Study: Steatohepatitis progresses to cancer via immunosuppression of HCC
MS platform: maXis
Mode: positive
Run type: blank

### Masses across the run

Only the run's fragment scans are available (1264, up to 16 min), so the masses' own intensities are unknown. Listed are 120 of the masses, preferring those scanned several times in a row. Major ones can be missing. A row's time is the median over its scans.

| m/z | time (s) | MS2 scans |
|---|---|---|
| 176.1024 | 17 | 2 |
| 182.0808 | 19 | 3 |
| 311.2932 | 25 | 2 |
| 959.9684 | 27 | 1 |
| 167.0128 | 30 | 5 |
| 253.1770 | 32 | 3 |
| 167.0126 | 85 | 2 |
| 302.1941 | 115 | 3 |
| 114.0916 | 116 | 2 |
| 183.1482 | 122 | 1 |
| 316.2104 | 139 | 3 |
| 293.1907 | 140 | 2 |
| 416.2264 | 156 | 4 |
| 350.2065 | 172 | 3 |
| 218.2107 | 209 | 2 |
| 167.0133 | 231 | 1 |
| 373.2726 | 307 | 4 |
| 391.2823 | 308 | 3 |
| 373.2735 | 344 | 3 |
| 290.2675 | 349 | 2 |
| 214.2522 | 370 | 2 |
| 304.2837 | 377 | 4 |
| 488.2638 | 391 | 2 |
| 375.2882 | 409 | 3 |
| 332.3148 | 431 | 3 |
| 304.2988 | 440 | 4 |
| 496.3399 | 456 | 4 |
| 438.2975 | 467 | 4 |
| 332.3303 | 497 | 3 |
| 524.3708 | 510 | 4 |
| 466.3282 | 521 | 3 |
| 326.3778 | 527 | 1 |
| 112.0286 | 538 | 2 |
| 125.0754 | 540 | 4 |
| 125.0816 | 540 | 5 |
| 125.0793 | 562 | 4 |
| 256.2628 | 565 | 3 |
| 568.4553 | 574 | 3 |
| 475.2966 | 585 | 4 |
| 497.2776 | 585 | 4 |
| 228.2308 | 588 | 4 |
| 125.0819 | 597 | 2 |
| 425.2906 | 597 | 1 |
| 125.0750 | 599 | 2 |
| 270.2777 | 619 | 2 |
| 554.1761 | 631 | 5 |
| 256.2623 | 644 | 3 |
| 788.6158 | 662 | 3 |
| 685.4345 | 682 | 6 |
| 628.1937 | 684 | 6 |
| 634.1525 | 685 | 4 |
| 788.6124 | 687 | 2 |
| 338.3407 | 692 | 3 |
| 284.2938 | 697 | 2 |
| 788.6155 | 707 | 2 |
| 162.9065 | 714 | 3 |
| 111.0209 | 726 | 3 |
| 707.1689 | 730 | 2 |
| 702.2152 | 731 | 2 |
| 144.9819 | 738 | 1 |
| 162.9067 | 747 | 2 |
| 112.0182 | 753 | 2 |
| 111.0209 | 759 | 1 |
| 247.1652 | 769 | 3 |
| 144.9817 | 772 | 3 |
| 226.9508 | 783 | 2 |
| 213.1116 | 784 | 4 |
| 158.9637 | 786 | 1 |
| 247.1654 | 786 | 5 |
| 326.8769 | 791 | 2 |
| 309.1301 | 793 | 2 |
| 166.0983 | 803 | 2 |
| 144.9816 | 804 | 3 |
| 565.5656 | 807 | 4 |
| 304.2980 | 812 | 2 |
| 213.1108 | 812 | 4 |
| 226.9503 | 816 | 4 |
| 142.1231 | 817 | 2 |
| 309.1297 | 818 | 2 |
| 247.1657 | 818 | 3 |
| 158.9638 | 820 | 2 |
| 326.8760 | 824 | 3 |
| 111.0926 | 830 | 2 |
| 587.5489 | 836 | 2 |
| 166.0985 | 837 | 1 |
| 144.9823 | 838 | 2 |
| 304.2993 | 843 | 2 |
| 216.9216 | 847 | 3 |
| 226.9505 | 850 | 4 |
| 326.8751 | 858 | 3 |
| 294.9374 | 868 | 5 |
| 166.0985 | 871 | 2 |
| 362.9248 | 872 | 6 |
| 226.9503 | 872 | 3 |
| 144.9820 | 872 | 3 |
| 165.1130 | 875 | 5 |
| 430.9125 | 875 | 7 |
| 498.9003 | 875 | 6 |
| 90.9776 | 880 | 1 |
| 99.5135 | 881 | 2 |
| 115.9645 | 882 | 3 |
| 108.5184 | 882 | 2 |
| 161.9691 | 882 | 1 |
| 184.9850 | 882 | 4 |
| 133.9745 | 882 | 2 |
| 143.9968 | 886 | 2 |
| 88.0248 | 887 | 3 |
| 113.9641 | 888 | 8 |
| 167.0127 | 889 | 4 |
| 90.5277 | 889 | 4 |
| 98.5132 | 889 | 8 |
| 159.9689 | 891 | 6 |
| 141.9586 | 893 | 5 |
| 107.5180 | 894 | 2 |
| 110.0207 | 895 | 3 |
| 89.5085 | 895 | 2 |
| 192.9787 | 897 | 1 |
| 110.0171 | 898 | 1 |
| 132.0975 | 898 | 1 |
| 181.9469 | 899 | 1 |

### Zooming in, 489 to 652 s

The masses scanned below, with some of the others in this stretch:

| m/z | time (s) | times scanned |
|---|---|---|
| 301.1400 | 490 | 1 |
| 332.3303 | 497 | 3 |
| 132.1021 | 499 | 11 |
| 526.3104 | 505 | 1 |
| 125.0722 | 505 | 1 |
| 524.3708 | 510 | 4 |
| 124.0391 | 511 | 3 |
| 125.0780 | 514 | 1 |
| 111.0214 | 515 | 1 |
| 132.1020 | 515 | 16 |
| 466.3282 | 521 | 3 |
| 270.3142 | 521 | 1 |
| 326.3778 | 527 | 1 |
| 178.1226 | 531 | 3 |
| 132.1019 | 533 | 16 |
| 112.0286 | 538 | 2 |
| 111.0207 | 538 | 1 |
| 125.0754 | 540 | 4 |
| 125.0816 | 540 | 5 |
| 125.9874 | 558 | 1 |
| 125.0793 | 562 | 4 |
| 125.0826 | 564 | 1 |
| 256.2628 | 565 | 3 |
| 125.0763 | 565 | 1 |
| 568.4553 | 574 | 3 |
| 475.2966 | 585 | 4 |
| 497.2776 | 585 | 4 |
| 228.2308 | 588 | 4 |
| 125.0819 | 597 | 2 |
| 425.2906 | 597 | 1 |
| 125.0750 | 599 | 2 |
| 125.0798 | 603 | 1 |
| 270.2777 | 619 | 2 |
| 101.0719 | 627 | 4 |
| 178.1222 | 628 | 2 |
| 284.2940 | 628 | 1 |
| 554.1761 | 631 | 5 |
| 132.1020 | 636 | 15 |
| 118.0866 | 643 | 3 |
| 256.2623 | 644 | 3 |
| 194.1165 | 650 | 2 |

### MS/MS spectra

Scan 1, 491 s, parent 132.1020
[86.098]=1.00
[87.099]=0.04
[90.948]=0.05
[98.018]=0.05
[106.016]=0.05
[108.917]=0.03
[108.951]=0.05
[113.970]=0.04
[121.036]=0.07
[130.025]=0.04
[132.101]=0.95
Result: C6H14NO2+; most likely C6H13NO2 as [M+H]+. No structure assigned. This scan alone may not settle the call.
Possible structures for C6H13NO2 [M+H]+ (probability): Isoleucine, CCC(C)C(N)C(=O)O, p=23%; Leucine, CC(C)CC(N)C(=O)O, p=5%; other, p=72%
Assigned peaks: 86.098 C5H12N+ (CH2O2 lost); 132.101 C6H14NO2+ precursor

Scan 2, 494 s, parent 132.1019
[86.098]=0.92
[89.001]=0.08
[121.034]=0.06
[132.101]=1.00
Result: C6H14NO2+; most likely C6H13NO2 as [M+H]+. No structure assigned.
Possible structures for C6H13NO2 [M+H]+ (probability): Isoleucine, CCC(C)C(N)C(=O)O, p=26%; Leucine, CC(C)CC(N)C(=O)O, p=5%; other, p=69%
Assigned peaks: 86.098 C5H12N+ (CH2O2 lost); 132.101 C6H14NO2+ precursor

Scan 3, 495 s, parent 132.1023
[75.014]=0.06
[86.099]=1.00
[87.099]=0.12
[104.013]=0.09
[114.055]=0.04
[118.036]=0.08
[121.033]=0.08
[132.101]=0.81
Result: The ion is C6H14NO2+.

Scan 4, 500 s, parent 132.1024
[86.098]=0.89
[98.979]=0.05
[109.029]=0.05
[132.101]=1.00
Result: C6H14NO2+; most likely C6H13NO2 as [M+H]+. No structure assigned.
Possible structures for C6H13NO2 [M+H]+ (probability): Isoleucine, CCC(C)C(N)C(=O)O, p=26%; Leucine, CC(C)CC(N)C(=O)O, p=6%; other, p=68%
Assigned peaks: 86.098 C5H12N+ (CH2O2 lost); 132.101 C6H14NO2+ precursor

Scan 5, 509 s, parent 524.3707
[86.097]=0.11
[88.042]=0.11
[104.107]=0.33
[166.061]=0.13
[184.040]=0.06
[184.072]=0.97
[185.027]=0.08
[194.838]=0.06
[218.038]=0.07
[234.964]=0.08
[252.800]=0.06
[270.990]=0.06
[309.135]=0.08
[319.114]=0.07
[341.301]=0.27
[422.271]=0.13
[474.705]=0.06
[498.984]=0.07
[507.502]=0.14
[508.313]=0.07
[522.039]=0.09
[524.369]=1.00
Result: Lipid: LPC 18:0 (C26H54NO7P, [M+H]+).
Assigned peaks: 86.097 C5H12N+; 104.107 C5H14NO+; 184.072 C5H15NO4P+; 341.301 C21H41O3+ (C5H14NO4P lost); 524.369 C26H55NO7P+ precursor

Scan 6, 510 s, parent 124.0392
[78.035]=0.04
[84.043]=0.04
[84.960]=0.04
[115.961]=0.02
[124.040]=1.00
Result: C6H6NO2+; most likely C6H5NO2 as [M+H]+. No structure assigned.
Possible structures for C6H5NO2 [M+H]+ (probability): Picolinic acid, O=C(O)c1ccccn1, p=49%; other, p=51%
Assigned peaks: 78.035 C5H4N+ (CH2O2 lost); 124.040 C6H6NO2+ precursor

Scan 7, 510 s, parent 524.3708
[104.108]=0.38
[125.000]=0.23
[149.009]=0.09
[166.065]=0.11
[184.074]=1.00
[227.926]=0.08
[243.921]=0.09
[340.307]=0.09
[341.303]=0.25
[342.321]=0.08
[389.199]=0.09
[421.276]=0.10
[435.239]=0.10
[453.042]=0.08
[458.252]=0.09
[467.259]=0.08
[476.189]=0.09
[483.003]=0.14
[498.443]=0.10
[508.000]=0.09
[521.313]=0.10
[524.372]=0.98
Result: [M+H]+ of LPC 18:0, C26H54NO7P (rule-based lipid annotation).
Assigned peaks: 104.108 C5H14NO+; 125.000 C2H6O4P+; 166.065 C12H8N+; 341.303 C21H41O3+ (C5H14NO4P lost); 524.372 C26H55NO7P+ precursor

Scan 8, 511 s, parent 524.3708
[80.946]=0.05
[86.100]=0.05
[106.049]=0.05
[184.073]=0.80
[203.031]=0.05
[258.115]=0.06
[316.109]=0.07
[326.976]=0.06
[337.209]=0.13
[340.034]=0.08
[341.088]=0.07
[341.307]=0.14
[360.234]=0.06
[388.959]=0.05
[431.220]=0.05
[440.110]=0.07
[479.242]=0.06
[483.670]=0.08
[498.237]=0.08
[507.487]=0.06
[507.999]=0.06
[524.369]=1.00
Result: The ion is C26H55NO7P+.
Assigned peaks: 106.049 C3H8NO3+; 184.073 C5H15NO4P+; 203.031 C4H12O7P+; 524.369 C26H55NO7P+ precursor

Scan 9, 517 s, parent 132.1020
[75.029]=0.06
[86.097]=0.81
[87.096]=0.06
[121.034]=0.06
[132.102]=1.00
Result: C6H14NO2+; most likely C6H13NO2 as [M+H]+. No structure assigned. Class: Carboxylic acids and derivatives.
Possible structures for C6H13NO2 [M+H]+ (probability): 2-(propylamino)propanoic acid, CCCNC(C)C(=O)O, p=7%; Leucine, CC(C)CC(N)C(=O)O, p=7%; other, p=86%
Assigned peaks: 86.097 C5H12N+ (CH2O2 lost); 132.102 C6H14NO2+ precursor

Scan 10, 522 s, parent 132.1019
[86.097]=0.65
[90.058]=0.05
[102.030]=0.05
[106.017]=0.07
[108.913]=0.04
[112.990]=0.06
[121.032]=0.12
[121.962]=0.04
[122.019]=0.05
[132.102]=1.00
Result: C6H14NO2+; most likely C6H13NO2 as [M+H]+. No structure assigned. Class: Carboxylic acids and derivatives.
Possible structures for C6H13NO2 [M+H]+ (probability): Isoleucine, CCC(C)C(N)C(=O)O, p=14%; Leucine, CC(C)CC(N)C(=O)O, p=5%; 2-(propylamino)propanoic acid, CCCNC(C)C(=O)O, p=4%; other, p=77%
Assigned peaks: 86.097 C5H12N+ (CH2O2 lost); 132.102 C6H14NO2+ precursor

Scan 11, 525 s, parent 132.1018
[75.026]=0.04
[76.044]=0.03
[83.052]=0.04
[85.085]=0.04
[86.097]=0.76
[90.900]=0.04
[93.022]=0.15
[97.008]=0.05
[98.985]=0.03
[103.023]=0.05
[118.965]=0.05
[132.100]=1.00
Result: C6H14NO2+; most likely C6H13NO2 as [M+H]+. No structure assigned.
Possible structures for C6H13NO2 [M+H]+ (probability): Leucine, CC(C)CC(N)C(=O)O, p=26%; butylaminomethyl formate, CCCCNCOC=O, p=4%; Isoleucine, CCC(C)C(N)C(=O)O, p=3%; other, p=67%
Assigned peaks: 86.097 C5H12N+ (CH2O2 lost); 132.100 C6H14NO2+ precursor

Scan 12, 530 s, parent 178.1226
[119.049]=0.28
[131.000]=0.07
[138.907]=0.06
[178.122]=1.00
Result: The ion is C11H16NO+.
Assigned peaks: 119.049 C8H7O+ (C3H9N lost); 178.122 C11H16NO+ precursor

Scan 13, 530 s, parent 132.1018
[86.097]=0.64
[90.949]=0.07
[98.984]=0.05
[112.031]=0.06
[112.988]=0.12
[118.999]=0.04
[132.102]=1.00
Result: C6H14NO2+; most likely C6H13NO2 as [M+H]+. No structure assigned.
Possible structures for C6H13NO2 [M+H]+ (probability): Isoleucine, CCC(C)C(N)C(=O)O, p=15%; Leucine, CC(C)CC(N)C(=O)O, p=5%; other, p=80%
Assigned peaks: 86.097 C5H12N+ (CH2O2 lost); 132.102 C6H14NO2+ precursor

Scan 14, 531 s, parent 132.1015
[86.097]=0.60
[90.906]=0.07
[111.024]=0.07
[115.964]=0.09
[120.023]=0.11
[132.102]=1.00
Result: C6H14NO2+; most likely C6H13NO2 as [M+H]+. No structure assigned.
Possible structures for C6H13NO2 [M+H]+ (probability): Leucine, CC(C)CC(N)C(=O)O, p=9%; Isoleucine, CCC(C)C(N)C(=O)O, p=4%; other, p=87%
Assigned peaks: 86.097 C5H12N+ (CH2O2 lost); 132.102 C6H14NO2+ precursor

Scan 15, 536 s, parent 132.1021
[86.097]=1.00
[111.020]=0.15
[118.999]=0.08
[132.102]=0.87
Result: C6H14NO2+; most likely C6H13NO2 as [M+H]+. No structure assigned.
Possible structures for C6H13NO2 [M+H]+ (probability): Isoleucine, CCC(C)C(N)C(=O)O, p=26%; Leucine, CC(C)CC(N)C(=O)O, p=5%; other, p=69%
Assigned peaks: 86.097 C5H12N+ (CH2O2 lost); 132.102 C6H14NO2+ precursor

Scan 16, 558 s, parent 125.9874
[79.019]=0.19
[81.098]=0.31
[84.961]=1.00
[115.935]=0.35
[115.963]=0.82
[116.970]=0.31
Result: Reads as inorganic or metal-containing ion.

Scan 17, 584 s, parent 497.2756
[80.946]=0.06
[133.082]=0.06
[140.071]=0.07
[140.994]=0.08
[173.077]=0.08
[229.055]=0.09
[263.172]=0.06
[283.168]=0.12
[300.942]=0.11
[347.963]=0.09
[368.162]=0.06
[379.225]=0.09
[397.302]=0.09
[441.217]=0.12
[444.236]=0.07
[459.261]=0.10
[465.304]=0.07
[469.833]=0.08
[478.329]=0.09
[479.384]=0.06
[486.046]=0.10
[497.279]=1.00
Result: The ion is C28H43NaO4P+. This ion alone may not settle the call.

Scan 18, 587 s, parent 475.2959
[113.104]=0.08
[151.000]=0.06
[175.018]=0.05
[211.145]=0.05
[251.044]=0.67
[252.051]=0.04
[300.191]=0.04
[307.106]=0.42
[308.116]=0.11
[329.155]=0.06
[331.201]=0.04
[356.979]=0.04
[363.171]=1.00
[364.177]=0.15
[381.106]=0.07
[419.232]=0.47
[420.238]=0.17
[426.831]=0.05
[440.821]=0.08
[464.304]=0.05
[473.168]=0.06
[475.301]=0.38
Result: Tentatively bis(2,4-ditert-butylphenyl) hydrogen phosphate, CC(C)(C)c1ccc(OP(=O)(O)Oc2ccc(C(C)(C)C)cc2C(C)(C)C)c(C(C)(C)C)c1 (C28H43O4P, [M+H]+).
Possible structures for C28H43O4P [M+H]+ (probability): bis(2,4-ditert-butylphenyl) hydrogen phosphate, CC(C)(C)c1ccc(OP(=O)(O)Oc2ccc(C(C)(C)C)cc2C(C)(C)C)c(C(C)(C)C)c1, p=55%; other, p=45%
Assigned peaks: 211.145 C9H24O3P+; 251.044 C12H12O4P+; 307.106 C16H20O4P+ (C12H24 lost); 331.201 C17H32O4P+ (C11H12 lost); 363.171 C20H28O4P+ (C8H16 lost); 419.232 C24H36O4P+ (C4H8 lost); 475.301 C28H44O4P+ precursor

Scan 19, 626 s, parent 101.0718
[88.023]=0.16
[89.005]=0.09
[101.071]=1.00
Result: Best ion formula, uncertain: C4H9N2O+. This scan alone may not settle the call.

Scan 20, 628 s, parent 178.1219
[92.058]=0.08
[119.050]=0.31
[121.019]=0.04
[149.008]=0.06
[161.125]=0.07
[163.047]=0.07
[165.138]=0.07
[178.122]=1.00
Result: The ion is C11H16NO+. This scan alone may not settle the call.

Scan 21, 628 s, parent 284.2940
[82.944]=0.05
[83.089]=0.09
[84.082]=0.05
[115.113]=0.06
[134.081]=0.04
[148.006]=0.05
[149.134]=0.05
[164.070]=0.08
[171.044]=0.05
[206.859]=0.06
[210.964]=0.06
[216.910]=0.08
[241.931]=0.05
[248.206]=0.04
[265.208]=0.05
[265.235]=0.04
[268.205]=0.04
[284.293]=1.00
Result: Best ion formula, uncertain: C18H38NO+.

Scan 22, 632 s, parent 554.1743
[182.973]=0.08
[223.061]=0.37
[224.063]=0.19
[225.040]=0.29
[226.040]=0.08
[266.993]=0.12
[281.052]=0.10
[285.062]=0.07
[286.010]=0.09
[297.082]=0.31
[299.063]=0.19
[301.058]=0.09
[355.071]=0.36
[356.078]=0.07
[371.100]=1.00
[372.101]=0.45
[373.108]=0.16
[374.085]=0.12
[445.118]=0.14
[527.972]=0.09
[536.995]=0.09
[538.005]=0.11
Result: Reads as siloxane background ion. This scan alone may not settle the call.

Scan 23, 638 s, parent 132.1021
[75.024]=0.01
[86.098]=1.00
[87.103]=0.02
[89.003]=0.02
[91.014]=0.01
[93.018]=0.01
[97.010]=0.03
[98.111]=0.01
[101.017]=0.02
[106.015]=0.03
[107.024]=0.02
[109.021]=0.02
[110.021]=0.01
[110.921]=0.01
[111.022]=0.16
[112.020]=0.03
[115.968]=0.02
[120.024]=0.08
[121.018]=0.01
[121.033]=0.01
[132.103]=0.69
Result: C6H14NO2+; most likely C6H13NO2 as [M+H]+. No structure assigned. Class: Carboxylic acids and derivatives. This scan alone may not settle the call.
Possible structures for C6H13NO2 [M+H]+ (probability): Leucine, CC(C)CC(N)C(=O)O, p=39%; Isoleucine, CCC(C)C(N)C(=O)O, p=11%; other, p=50%
Assigned peaks: 86.098 C5H12N+ (CH2O2 lost); 132.103 C6H14NO2+ precursor

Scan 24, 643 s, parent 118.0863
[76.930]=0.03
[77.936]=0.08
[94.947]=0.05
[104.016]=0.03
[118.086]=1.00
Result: Best ion formula, uncertain: C5H12NO2+.

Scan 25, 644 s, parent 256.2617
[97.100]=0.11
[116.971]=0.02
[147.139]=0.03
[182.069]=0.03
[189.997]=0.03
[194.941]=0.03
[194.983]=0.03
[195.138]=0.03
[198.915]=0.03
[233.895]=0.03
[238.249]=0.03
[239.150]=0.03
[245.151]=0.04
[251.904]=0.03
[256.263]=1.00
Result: Best ion formula, uncertain: C16H34NO+. This scan alone may not settle the call.

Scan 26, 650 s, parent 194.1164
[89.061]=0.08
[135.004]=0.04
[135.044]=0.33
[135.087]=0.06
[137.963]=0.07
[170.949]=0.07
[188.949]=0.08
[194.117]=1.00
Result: The ion is C11H16NO2+. This scan alone may not settle the call.
Assigned peaks: 135.044 C8H7O2+ (C3H9N lost); 194.117 C11H16NO2+ precursor

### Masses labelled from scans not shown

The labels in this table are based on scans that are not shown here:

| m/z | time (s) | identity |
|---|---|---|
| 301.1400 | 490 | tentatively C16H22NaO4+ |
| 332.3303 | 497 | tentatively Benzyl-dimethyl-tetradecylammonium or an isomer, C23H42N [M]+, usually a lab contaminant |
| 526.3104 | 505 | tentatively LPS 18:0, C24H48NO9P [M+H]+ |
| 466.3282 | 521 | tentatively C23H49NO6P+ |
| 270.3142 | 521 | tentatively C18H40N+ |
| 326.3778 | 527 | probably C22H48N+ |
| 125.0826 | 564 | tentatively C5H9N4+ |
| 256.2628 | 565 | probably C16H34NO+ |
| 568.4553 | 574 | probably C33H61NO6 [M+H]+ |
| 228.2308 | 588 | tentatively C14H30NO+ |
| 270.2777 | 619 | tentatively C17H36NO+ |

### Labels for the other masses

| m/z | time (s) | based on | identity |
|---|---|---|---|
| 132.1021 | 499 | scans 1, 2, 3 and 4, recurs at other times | probably C6H13NO2 [M+H]+ (perhaps background, or a peak's tail) |
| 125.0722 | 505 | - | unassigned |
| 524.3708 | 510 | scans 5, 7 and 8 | LPC 18:0, C26H54NO7P [M+H]+ |
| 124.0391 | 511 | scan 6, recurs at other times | probably C6H5NO2 [M+H]+ (perhaps background, or a peak's tail) |
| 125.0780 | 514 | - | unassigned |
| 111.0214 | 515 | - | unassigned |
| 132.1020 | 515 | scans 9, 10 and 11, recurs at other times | probably C6H13NO2 [M+H]+ (perhaps background, or a peak's tail) |
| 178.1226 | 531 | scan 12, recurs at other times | C11H16NO+ (perhaps background, or a peak's tail) |
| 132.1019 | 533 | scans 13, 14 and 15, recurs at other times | probably C6H13NO2 [M+H]+ (perhaps background, or a peak's tail) |
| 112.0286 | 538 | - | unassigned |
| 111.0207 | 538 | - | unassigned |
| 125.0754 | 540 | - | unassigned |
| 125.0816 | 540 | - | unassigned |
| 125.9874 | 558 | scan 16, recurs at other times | probably an inorganic or metal-containing ion (perhaps background, or a peak's tail) |
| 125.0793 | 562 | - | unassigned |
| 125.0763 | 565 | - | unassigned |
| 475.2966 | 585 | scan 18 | tentatively bis(2,4-ditert-butylphenyl) hydrogen phosphate, C28H43O4P [M+H]+, usually a lab contaminant |
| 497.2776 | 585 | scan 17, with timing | probably [M+Na]+ of the molecule that gives 475.2966 (C28H43O4P), usually a lab contaminant |
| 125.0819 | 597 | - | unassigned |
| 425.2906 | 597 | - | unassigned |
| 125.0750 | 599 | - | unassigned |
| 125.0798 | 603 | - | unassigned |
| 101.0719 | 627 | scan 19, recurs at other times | tentatively C4H9N2O+ (perhaps background, or a peak's tail) |
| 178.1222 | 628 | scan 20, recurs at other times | probably C11H16NO+ (perhaps background, or a peak's tail) |
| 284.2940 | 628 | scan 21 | tentatively C18H38NO+ |
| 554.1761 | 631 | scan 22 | probably a siloxane background ion |
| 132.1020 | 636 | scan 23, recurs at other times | probably C6H13NO2 [M+H]+ (perhaps background, or a peak's tail) |
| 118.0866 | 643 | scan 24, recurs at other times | tentatively C5H12NO2+ (perhaps background, or a peak's tail) |
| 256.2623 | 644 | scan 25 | tentatively C16H34NO+ |
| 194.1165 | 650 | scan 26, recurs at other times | probably C11H16NO2+ (perhaps background, or a peak's tail) |

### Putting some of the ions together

- At 585 s, 2 masses probably come from one molecule, tentatively bis(2,4-ditert-butylphenyl) hydrogen phosphate (C28H43O4P), usually a lab contaminant: 475.2966 [M+H]+ and 497.2776 [M+Na]+.